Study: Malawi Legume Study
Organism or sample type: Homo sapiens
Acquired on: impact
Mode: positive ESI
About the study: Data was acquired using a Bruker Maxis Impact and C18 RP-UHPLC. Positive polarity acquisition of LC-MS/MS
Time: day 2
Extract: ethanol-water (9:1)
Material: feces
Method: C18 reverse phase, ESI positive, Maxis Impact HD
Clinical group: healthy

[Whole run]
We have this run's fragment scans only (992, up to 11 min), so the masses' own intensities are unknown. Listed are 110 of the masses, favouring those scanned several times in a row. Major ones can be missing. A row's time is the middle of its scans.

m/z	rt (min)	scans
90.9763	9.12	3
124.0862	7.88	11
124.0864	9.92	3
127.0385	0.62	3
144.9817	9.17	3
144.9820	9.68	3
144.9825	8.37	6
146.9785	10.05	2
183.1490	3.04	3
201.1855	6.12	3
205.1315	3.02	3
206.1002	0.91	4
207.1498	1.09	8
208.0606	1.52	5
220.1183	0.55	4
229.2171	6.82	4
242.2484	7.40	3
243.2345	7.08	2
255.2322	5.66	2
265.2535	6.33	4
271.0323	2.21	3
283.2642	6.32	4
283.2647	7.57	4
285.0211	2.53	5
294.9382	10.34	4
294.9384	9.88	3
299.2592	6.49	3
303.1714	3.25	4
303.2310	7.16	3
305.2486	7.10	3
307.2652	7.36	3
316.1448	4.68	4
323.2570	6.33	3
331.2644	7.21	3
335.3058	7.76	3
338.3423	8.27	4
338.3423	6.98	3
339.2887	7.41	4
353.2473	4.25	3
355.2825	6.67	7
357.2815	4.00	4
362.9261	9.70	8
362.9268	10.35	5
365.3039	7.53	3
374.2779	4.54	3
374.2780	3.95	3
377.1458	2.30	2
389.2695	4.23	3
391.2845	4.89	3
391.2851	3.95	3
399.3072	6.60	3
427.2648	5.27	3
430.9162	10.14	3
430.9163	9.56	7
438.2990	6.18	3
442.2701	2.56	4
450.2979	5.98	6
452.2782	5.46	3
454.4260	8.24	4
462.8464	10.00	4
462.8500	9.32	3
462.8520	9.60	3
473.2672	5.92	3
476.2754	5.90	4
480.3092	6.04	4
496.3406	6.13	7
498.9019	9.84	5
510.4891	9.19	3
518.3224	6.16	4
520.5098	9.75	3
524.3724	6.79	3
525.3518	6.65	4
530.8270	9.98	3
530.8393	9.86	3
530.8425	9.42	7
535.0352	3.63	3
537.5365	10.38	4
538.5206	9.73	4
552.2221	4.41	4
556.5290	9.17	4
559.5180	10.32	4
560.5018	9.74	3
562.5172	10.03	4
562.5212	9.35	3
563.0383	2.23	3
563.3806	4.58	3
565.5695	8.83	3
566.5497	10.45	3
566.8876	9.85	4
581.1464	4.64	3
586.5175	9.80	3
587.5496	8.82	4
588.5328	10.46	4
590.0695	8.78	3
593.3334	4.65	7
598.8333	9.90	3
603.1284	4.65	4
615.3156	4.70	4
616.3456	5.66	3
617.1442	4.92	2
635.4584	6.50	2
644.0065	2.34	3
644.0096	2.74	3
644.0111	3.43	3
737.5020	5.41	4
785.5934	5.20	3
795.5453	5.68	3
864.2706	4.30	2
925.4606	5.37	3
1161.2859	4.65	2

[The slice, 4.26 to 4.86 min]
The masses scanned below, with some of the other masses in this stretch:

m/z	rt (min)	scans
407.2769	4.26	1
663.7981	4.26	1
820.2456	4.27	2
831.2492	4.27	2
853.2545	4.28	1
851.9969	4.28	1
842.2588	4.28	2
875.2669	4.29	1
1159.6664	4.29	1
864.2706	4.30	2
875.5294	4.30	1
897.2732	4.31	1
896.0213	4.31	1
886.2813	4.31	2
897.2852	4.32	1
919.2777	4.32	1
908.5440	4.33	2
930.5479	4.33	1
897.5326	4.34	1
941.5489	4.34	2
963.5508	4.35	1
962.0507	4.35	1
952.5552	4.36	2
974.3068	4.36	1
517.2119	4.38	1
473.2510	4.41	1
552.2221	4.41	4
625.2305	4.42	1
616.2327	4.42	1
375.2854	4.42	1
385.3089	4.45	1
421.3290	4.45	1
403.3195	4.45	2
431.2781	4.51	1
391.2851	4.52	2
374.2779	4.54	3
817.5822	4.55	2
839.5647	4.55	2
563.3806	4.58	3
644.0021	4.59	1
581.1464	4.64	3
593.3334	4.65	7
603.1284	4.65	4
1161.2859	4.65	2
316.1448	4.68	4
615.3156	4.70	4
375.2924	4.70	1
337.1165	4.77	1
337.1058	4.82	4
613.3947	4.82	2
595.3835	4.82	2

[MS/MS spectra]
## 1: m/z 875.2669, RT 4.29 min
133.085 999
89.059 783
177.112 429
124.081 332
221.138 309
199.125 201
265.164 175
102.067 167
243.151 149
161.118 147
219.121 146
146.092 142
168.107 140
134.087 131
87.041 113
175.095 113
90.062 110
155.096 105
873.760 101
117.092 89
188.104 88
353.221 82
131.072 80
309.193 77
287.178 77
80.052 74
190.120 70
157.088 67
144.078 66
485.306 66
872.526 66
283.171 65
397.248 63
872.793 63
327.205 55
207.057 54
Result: Low-mass fragments fit 117.092 C6H13O2+, 89.059 C4H9O2+. Formula: undetermined. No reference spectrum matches.

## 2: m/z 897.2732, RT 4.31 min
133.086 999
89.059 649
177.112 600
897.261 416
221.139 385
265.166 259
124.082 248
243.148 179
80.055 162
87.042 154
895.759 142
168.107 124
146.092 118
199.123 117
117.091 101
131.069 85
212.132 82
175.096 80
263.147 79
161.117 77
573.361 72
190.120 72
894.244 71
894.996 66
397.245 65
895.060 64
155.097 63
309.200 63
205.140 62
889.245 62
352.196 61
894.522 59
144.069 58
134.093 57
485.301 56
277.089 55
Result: Low-mass fragments fit 146.092 C5H12N3O2+, 89.059 C4H9O2+. Formula: undetermined. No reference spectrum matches.

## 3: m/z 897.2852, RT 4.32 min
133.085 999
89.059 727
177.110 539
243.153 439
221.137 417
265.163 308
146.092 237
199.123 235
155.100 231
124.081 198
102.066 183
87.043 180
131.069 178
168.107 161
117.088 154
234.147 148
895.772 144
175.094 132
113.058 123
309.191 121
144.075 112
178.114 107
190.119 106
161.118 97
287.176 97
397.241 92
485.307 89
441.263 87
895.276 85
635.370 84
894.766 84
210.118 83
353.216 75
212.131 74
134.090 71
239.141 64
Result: Low-mass fragments fit 161.118 C8H17O3+, 89.059 C4H9O2+, 87.043 C4H7O2+. Formula: undetermined. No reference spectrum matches.

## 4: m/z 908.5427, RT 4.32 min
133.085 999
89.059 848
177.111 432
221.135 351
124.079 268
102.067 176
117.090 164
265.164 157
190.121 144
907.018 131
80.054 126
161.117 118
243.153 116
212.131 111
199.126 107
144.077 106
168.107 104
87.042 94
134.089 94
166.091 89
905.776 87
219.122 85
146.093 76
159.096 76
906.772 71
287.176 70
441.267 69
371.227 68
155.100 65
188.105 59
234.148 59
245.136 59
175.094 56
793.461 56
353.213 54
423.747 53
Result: Best ion formula, uncertain: C48H78NO15+. This scan alone may not settle the call. Confidence 0.77.
Annotated peaks: 89.059: C4H9O2+ | 117.090: C6H13O2+ | 133.085: C6H13O3+ | 161.117: C8H17O3+ | 219.122: C10H19O5+ | 234.148: C14H20NO2+ | 265.164: C12H25O6+ | 353.213: C23H29O3+ | 371.227: C16H35O9+

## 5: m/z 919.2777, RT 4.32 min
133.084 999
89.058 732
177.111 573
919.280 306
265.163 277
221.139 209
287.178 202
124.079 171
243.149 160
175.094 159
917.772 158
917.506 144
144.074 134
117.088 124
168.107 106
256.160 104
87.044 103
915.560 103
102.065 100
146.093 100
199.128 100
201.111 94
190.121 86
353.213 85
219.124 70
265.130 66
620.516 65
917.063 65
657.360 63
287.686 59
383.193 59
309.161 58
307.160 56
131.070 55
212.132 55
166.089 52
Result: Low-mass fragments fit 102.065 C3H8N3O+, 87.044 C4H7O2+. Formula: undetermined. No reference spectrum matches.

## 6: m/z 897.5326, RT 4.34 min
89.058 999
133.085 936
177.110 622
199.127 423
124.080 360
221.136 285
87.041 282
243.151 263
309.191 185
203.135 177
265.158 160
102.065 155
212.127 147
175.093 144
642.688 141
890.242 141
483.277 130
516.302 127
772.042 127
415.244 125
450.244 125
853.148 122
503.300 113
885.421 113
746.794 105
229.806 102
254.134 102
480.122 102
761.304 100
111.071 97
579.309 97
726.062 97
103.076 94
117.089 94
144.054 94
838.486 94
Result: Low-mass fragments fit 103.076 C5H11O2+, 102.065 C3H8N3O+. Formula: undetermined. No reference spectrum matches.

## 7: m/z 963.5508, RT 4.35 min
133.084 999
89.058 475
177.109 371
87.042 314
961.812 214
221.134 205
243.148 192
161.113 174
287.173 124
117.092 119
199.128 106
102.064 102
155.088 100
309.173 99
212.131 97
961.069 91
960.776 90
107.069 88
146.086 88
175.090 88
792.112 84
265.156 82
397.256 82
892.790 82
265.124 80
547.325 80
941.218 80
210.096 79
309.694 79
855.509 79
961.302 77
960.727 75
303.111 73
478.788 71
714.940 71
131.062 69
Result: Low-mass fragments fit 117.092 C6H13O2+, 107.069 C4H11O3+. Formula: undetermined. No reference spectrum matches.

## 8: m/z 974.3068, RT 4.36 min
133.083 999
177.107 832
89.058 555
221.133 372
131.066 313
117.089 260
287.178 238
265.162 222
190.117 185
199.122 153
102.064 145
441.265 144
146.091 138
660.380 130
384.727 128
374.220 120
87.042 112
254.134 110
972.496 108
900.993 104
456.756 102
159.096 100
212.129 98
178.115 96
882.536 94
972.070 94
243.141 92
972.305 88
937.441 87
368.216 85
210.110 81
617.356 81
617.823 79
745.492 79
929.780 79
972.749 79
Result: Low-mass fragments fit 146.091 C5H12N3O2+, 89.058 C4H9O2+. Formula: undetermined. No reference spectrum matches.

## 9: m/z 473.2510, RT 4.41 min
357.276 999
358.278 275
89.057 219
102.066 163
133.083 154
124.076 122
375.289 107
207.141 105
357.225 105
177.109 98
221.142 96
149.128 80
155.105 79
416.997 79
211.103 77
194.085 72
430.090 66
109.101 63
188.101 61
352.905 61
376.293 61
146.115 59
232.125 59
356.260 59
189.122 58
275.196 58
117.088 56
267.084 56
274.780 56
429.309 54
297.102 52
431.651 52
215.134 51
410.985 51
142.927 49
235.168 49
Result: Low-mass fragments fit 149.128 C6H17N2O2+, 109.101 C8H13+. Formula: undetermined. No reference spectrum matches.

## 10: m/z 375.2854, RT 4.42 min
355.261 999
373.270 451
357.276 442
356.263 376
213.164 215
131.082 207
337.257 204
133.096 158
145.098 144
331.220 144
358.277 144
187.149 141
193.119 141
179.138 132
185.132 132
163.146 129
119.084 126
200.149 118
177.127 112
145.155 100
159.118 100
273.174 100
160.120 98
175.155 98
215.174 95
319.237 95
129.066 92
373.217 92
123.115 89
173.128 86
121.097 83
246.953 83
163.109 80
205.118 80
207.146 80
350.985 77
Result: Mass differences fit H2O to 357.276. Tentative formulas, best first: C19H39N2O5+ 0.72. The first would be C19H38N2O5 as [M+H]+. If C19H39N2O5+: fragments: 357.276 C19H37N2O4+, 331.220 C16H31N2O5+, 215.174 C11H23N2O2+, 213.164 C16H21+, 205.118 C8H17N2O4+, 193.119 C7H17N2O4+, 187.149 C14H19+, 185.132 C14H17+, 179.138 C7H19N2O3+, 177.127 C12H17O+, 173.128 C8H17N2O2+, 163.109 C6H15N2O3+, 159.118 C12H15+, 145.098 C6H13N2O2+, 133.096 C5H13N2O2+, 131.082 C5H11N2O2+, 129.066 C5H9N2O2+, 121.097 C4H13N2O2+, 119.084 C9H11+. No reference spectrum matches.

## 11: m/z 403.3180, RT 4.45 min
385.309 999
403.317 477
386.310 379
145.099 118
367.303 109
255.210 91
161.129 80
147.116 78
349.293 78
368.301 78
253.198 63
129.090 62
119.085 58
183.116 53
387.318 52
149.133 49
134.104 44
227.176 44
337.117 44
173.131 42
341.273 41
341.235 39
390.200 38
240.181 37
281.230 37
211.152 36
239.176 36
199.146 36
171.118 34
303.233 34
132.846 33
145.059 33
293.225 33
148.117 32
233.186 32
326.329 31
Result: The ion is C26H43O3+. This scan alone may not settle the call. Confidence 0.94.
Annotated peaks: 119.085: C9H11+ | 129.090: C7H13O2+ | 147.116: C11H15+ | 149.133: C11H17+ | 183.116: C14H15+ | 255.210: C19H27+ (C7H16O3 lost) | 385.309: C26H41O2+ (H2O lost) | 403.317: C26H43O3+ precursor

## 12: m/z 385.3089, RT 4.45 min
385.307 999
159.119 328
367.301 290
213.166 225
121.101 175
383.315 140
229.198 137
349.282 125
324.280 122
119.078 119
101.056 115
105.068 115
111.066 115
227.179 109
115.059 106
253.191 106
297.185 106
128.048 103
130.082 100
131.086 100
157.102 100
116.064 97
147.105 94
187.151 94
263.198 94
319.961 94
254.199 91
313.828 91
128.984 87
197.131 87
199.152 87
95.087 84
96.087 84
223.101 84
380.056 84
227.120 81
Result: Best ion formula, uncertain: C26H41O2+. This scan alone may not settle the call.

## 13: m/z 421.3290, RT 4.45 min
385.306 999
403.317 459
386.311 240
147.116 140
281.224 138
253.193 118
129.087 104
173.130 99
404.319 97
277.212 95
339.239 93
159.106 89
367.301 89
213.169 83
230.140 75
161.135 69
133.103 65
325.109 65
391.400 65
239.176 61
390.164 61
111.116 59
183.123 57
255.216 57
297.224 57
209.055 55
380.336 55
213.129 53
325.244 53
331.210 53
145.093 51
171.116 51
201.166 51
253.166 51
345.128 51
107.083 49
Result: The ion is C26H45O4+. This scan alone may not settle the call.

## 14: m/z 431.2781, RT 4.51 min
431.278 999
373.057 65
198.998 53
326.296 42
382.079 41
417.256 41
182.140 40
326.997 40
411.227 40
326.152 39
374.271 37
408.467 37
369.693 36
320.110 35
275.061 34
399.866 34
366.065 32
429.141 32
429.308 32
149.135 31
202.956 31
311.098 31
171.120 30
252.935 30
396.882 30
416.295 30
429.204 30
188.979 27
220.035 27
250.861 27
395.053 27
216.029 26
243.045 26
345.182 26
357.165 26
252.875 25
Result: The ion is C24H40NaO5+. This scan alone may not settle the call.

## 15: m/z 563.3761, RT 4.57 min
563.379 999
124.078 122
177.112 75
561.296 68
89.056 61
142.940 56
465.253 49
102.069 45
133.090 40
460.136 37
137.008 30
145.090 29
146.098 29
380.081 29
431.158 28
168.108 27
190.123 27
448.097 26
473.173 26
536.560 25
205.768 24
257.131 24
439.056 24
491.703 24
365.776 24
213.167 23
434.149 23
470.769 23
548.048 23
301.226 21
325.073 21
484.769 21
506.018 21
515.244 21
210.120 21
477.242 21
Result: The ion is C27H56NaO10+. Another ion of the same compound would help confirm this.

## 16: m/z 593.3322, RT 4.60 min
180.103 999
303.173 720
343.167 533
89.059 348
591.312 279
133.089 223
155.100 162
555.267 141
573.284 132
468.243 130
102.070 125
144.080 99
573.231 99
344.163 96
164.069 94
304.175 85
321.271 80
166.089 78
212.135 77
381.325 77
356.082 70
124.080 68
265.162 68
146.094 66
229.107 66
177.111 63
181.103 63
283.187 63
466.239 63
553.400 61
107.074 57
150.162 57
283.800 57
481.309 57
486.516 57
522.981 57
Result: Tentatively Urobilinogen, CCC1=C(C)C(Cc2[nH]c(Cc3[nH]c(CC4NC(=O)C(C)=C4CC)c(C)c3CCC(=O)O)c(CCC(=O)O)c2C)NC1=O (C33H44N4O6, [M+H]+). Confidence 0.53.
Annotated peaks: 144.080: C10H10N+ | 180.103: C10H14NO2+ | 181.103: C14H13+ | 283.187: C11H27N2O6+ | 466.239: C31H32NO3+
Structure candidates for C33H44N4O6 [M+H]+, most likely first: Urobilinogen, CCC1=C(C)C(Cc2[nH]c(Cc3[nH]c(CC4NC(=O)C(C)=C4CC)c(C)c3CCC(=O)O)c(CCC(=O)O)c2C)NC1=O: 53% | CCC1=C(C)C(Cc2[nH]c(Cc3[nH]c(CC4NC(=O)C(CC)=C4C)c(C)c3CCC(=O)O)c(CCC(=O)O)c2C)NC1=O: 8% | something else: 39%

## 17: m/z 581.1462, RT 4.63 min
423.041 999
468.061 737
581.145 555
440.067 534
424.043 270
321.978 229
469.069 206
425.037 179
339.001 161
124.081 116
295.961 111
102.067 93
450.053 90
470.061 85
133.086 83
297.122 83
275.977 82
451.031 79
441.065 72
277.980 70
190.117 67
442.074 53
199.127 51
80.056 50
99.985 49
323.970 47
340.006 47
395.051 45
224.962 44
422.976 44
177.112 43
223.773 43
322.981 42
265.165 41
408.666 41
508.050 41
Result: Tentatively Bathiapeptide A2, CCC(C)C1NC(=O)C(Cc2ccccc2)NC(=O)c2csc(n2)-c2csc(n2)-c2csc(n2)C(C)NC1=O or a related isomer (C27H28N6O3S3, [M+H]+). Confidence 0.51. Class: Carboxylic acids and derivatives.
Annotated peaks: 99.985: C3H2NOS+ | 102.067: C3H8N3O+ | 199.127: C10H19N2S+ | 321.978: C12H8N3O2S3+ | 395.051: C20H15N2O3S2+ (C7H14N4S lost) | 423.041: C20H15N4OS3+ (C7H14N2O2 lost) | 440.067: C20H18N5OS3+ (C7H11NO2 lost) | 450.053: C21H16N5OS3+ (C6H13NO2 lost) | 468.061: C21H18N5O2S3+ (C6H11NO lost) | 469.069: C23H21N2O3S3+ (C4H8N4 lost) | 581.145: C27H29N6O3S3+ precursor
Structure candidates for C27H28N6O3S3 [M+H]+, most likely first: Bathiapeptide A2, CCC(C)C1NC(=O)C(Cc2ccccc2)NC(=O)c2csc(n2)-c2csc(n2)-c2csc(n2)C(C)NC1=O: 31% | something else: 69%

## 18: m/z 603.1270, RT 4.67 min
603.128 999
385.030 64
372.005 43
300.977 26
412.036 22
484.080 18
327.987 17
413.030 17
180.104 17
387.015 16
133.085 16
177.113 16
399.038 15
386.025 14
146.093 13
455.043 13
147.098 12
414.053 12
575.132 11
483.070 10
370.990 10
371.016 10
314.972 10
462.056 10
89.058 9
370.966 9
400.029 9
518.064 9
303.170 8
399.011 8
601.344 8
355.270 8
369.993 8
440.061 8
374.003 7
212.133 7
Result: Elutes with scan 17, and the two masses fit one molecule, C27H28N6O3S3, as [M+H]+ there and [M+Na]+ here. Tentatively Bathiapeptide A2, CCC(C)C1NC(=O)C(Cc2ccccc2)NC(=O)c2csc(n2)-c2csc(n2)-c2csc(n2)C(C)NC1=O or a related isomer (C27H28N6O3S3, [M+Na]+). Confidence 0.51. Class: Carboxylic acids and derivatives. Another ion of the same compound would help confirm this.
Annotated peaks: 575.132: C26H28N6NaO2S3+ (CO lost) | 603.128: C27H28N6NaO3S3+ precursor

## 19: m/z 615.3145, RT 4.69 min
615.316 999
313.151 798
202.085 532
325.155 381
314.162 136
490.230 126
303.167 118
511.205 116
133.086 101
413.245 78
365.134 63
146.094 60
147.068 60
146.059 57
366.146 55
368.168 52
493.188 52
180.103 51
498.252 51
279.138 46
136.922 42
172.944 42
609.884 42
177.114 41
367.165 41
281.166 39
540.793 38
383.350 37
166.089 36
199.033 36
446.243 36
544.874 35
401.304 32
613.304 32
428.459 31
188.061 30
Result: Appears at about the same time as scan 16, and together they fit one molecule, C33H44N4O6, as [M+H]+ there and [M+Na]+ here. Tentatively Urobilinogen, CCC1=C(C)C(Cc2[nH]c(Cc3[nH]c(CC4NC(=O)C(C)=C4CC)c(C)c3CCC(=O)O)c(CCC(=O)O)c2C)NC1=O (C33H44N4O6, [M+Na]+). Confidence 0.63.
Annotated peaks: 146.094: C8H13NNa+ | 180.103: C10H14NO2+ | 199.033: C5H8N2NaO5+ | 202.085: C10H13NNaO2+ | 281.166: C18H21N2O+ | 365.134: C20H22NaO5+ | 615.316: C33H44N4NaO6+ precursor
Structure candidates for C33H44N4O6 [M+Na]+, most likely first: Urobilinogen, CCC1=C(C)C(Cc2[nH]c(Cc3[nH]c(CC4NC(=O)C(C)=C4CC)c(C)c3CCC(=O)O)c(CCC(=O)O)c2C)NC1=O: 63% | CCC1=C(C)C(Cc2[nH]c(Cc3[nH]c(CC4NC(=O)C(CC)=C4C)c(C)c3CCC(=O)O)c(CCC(=O)O)c2C)NC1=O: 9% | something else: 28%

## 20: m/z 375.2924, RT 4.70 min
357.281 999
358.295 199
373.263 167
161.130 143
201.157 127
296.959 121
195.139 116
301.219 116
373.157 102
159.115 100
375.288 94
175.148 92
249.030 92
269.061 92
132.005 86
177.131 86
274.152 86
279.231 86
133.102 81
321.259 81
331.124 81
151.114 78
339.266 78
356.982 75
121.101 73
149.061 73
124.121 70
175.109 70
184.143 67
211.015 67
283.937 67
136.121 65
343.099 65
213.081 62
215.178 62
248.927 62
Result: Best ion formula, uncertain: C24H39O3+. Confidence 0.66.
Annotated peaks: 121.101: C9H13+ | 133.102: C10H13+ | 149.061: C9H9O2+ | 175.148: C13H19+ | 195.139: C12H19O2+ (C12H20O lost) | 215.178: C16H23+ (C8H16O3 lost) | 279.231: C18H31O2+ (C6H8O lost) | 301.219: C20H29O2+ (C4H10O lost) | 321.259: C24H33+ (3 H2O lost) | 339.266: C24H35O+ (2 H2O lost) | 357.281: C24H37O2+ (H2O lost) | 375.288: C24H39O3+ precursor

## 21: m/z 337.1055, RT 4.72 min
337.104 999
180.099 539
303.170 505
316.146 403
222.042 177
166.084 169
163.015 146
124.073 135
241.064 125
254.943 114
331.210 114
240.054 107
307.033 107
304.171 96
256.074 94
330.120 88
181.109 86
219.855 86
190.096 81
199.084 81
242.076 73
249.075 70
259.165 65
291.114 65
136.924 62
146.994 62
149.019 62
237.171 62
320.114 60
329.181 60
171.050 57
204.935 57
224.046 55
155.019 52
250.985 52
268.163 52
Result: The ion is C18H18NaO5+. Another ion of the same compound would help confirm this.

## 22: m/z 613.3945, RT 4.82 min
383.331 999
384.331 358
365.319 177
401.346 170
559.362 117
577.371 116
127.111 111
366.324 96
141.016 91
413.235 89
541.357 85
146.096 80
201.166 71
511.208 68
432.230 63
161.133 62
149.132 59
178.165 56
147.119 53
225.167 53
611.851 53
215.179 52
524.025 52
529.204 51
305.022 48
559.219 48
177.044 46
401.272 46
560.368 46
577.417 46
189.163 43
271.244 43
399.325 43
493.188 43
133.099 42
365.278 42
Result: Likely formula C33H56O10 ([M+H]+, ion C33H57O10+). This scan alone may not settle the call. Confidence 0.70.
Annotated peaks: 127.111: C8H15O+ | 149.132: C11H17+ | 161.133: C12H17+ | 189.163: C14H21+ | 215.179: C16H23+ | 271.244: C20H31+ | 383.331: C27H43O+ | 399.325: C27H43O2+ | 413.235: C18H37O10+ | 541.357: C33H49O6+ | 559.362: C33H51O7+ (3 H2O lost) | 577.371: C33H53O8+ (2 H2O lost)
Structure candidates for C33H56O10 [M+H]+, most likely first: cholestane-3,7,12,25-tetrol-3-glucuronide, CC(CCCC(C)(C)O)C1CCC2C3C(O)CC4CC(OC5OC(C(=O)O)C(O)C(O)C5O)CCC4(C)C3CC(O)C12C: 18% | something else: 82%

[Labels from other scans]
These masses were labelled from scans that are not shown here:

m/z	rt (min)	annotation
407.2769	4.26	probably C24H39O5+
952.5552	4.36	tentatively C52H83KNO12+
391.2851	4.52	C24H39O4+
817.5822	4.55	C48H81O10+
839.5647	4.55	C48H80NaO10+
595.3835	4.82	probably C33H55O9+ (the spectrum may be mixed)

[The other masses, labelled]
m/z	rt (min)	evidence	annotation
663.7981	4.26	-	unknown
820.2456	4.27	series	probably a PEG-type polymer or detergent, in a series with steps of C2H4O
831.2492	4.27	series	probably a PEG-type polymer or detergent, in a series with steps of C2H4O
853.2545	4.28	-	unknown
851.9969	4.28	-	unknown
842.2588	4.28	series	probably a PEG-type polymer or detergent, in a series with steps of C2H4O
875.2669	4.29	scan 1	unknown
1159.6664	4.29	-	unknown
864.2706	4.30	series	probably a PEG-type polymer or detergent, in a series with steps of C2H4O
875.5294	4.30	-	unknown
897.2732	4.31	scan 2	unknown
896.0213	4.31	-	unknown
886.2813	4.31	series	probably a PEG-type polymer or detergent, in a series with steps of C2H4O
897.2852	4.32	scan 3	unknown
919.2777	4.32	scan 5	unknown
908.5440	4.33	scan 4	tentatively C48H78NO15+
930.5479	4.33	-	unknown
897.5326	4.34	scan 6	unknown
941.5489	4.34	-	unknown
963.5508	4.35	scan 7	unknown
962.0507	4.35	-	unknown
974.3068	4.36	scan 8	unknown
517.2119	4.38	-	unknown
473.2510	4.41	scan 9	unknown
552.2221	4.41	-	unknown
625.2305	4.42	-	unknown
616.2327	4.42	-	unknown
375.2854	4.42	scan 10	unknown
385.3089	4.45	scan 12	tentatively C26H41O2+
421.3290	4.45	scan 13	probably C26H45O4+
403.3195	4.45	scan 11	probably C26H43O3+
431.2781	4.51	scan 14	probably C24H40NaO5+
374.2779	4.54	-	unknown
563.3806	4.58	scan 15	probably C27H56NaO10+
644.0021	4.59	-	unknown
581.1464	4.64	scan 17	tentatively Bathiapeptide A2 or an isomer, C27H28N6O3S3 [M+H]+
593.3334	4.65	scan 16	tentatively Urobilinogen, C33H44N4O6 [M+H]+
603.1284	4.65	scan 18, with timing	probably [M+Na]+ of the molecule that gives 581.1464 (tentatively Bathiapeptide A2 or an isomer)
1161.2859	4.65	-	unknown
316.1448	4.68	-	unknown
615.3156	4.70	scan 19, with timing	probably [M+Na]+ of the molecule that gives 593.3334 (tentatively Urobilinogen)
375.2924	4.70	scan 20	tentatively C24H39O3+
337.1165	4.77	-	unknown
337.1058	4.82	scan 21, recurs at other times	probably C18H18NaO5+ (perhaps background, or a peak's tail)
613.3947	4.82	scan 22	probably C33H56O10 [M+H]+

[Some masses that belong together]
- At 4.64 min, 2 masses probably come from one molecule, tentatively Bathiapeptide A2 or an isomer (C27H28N6O3S3): 581.1464 [M+H]+ and 603.1284 [M+Na]+.
- At 4.65 min, 2 masses probably come from one molecule, tentatively Urobilinogen (C33H44N4O6): 593.3334 [M+H]+ and 615.3156 [M+Na]+.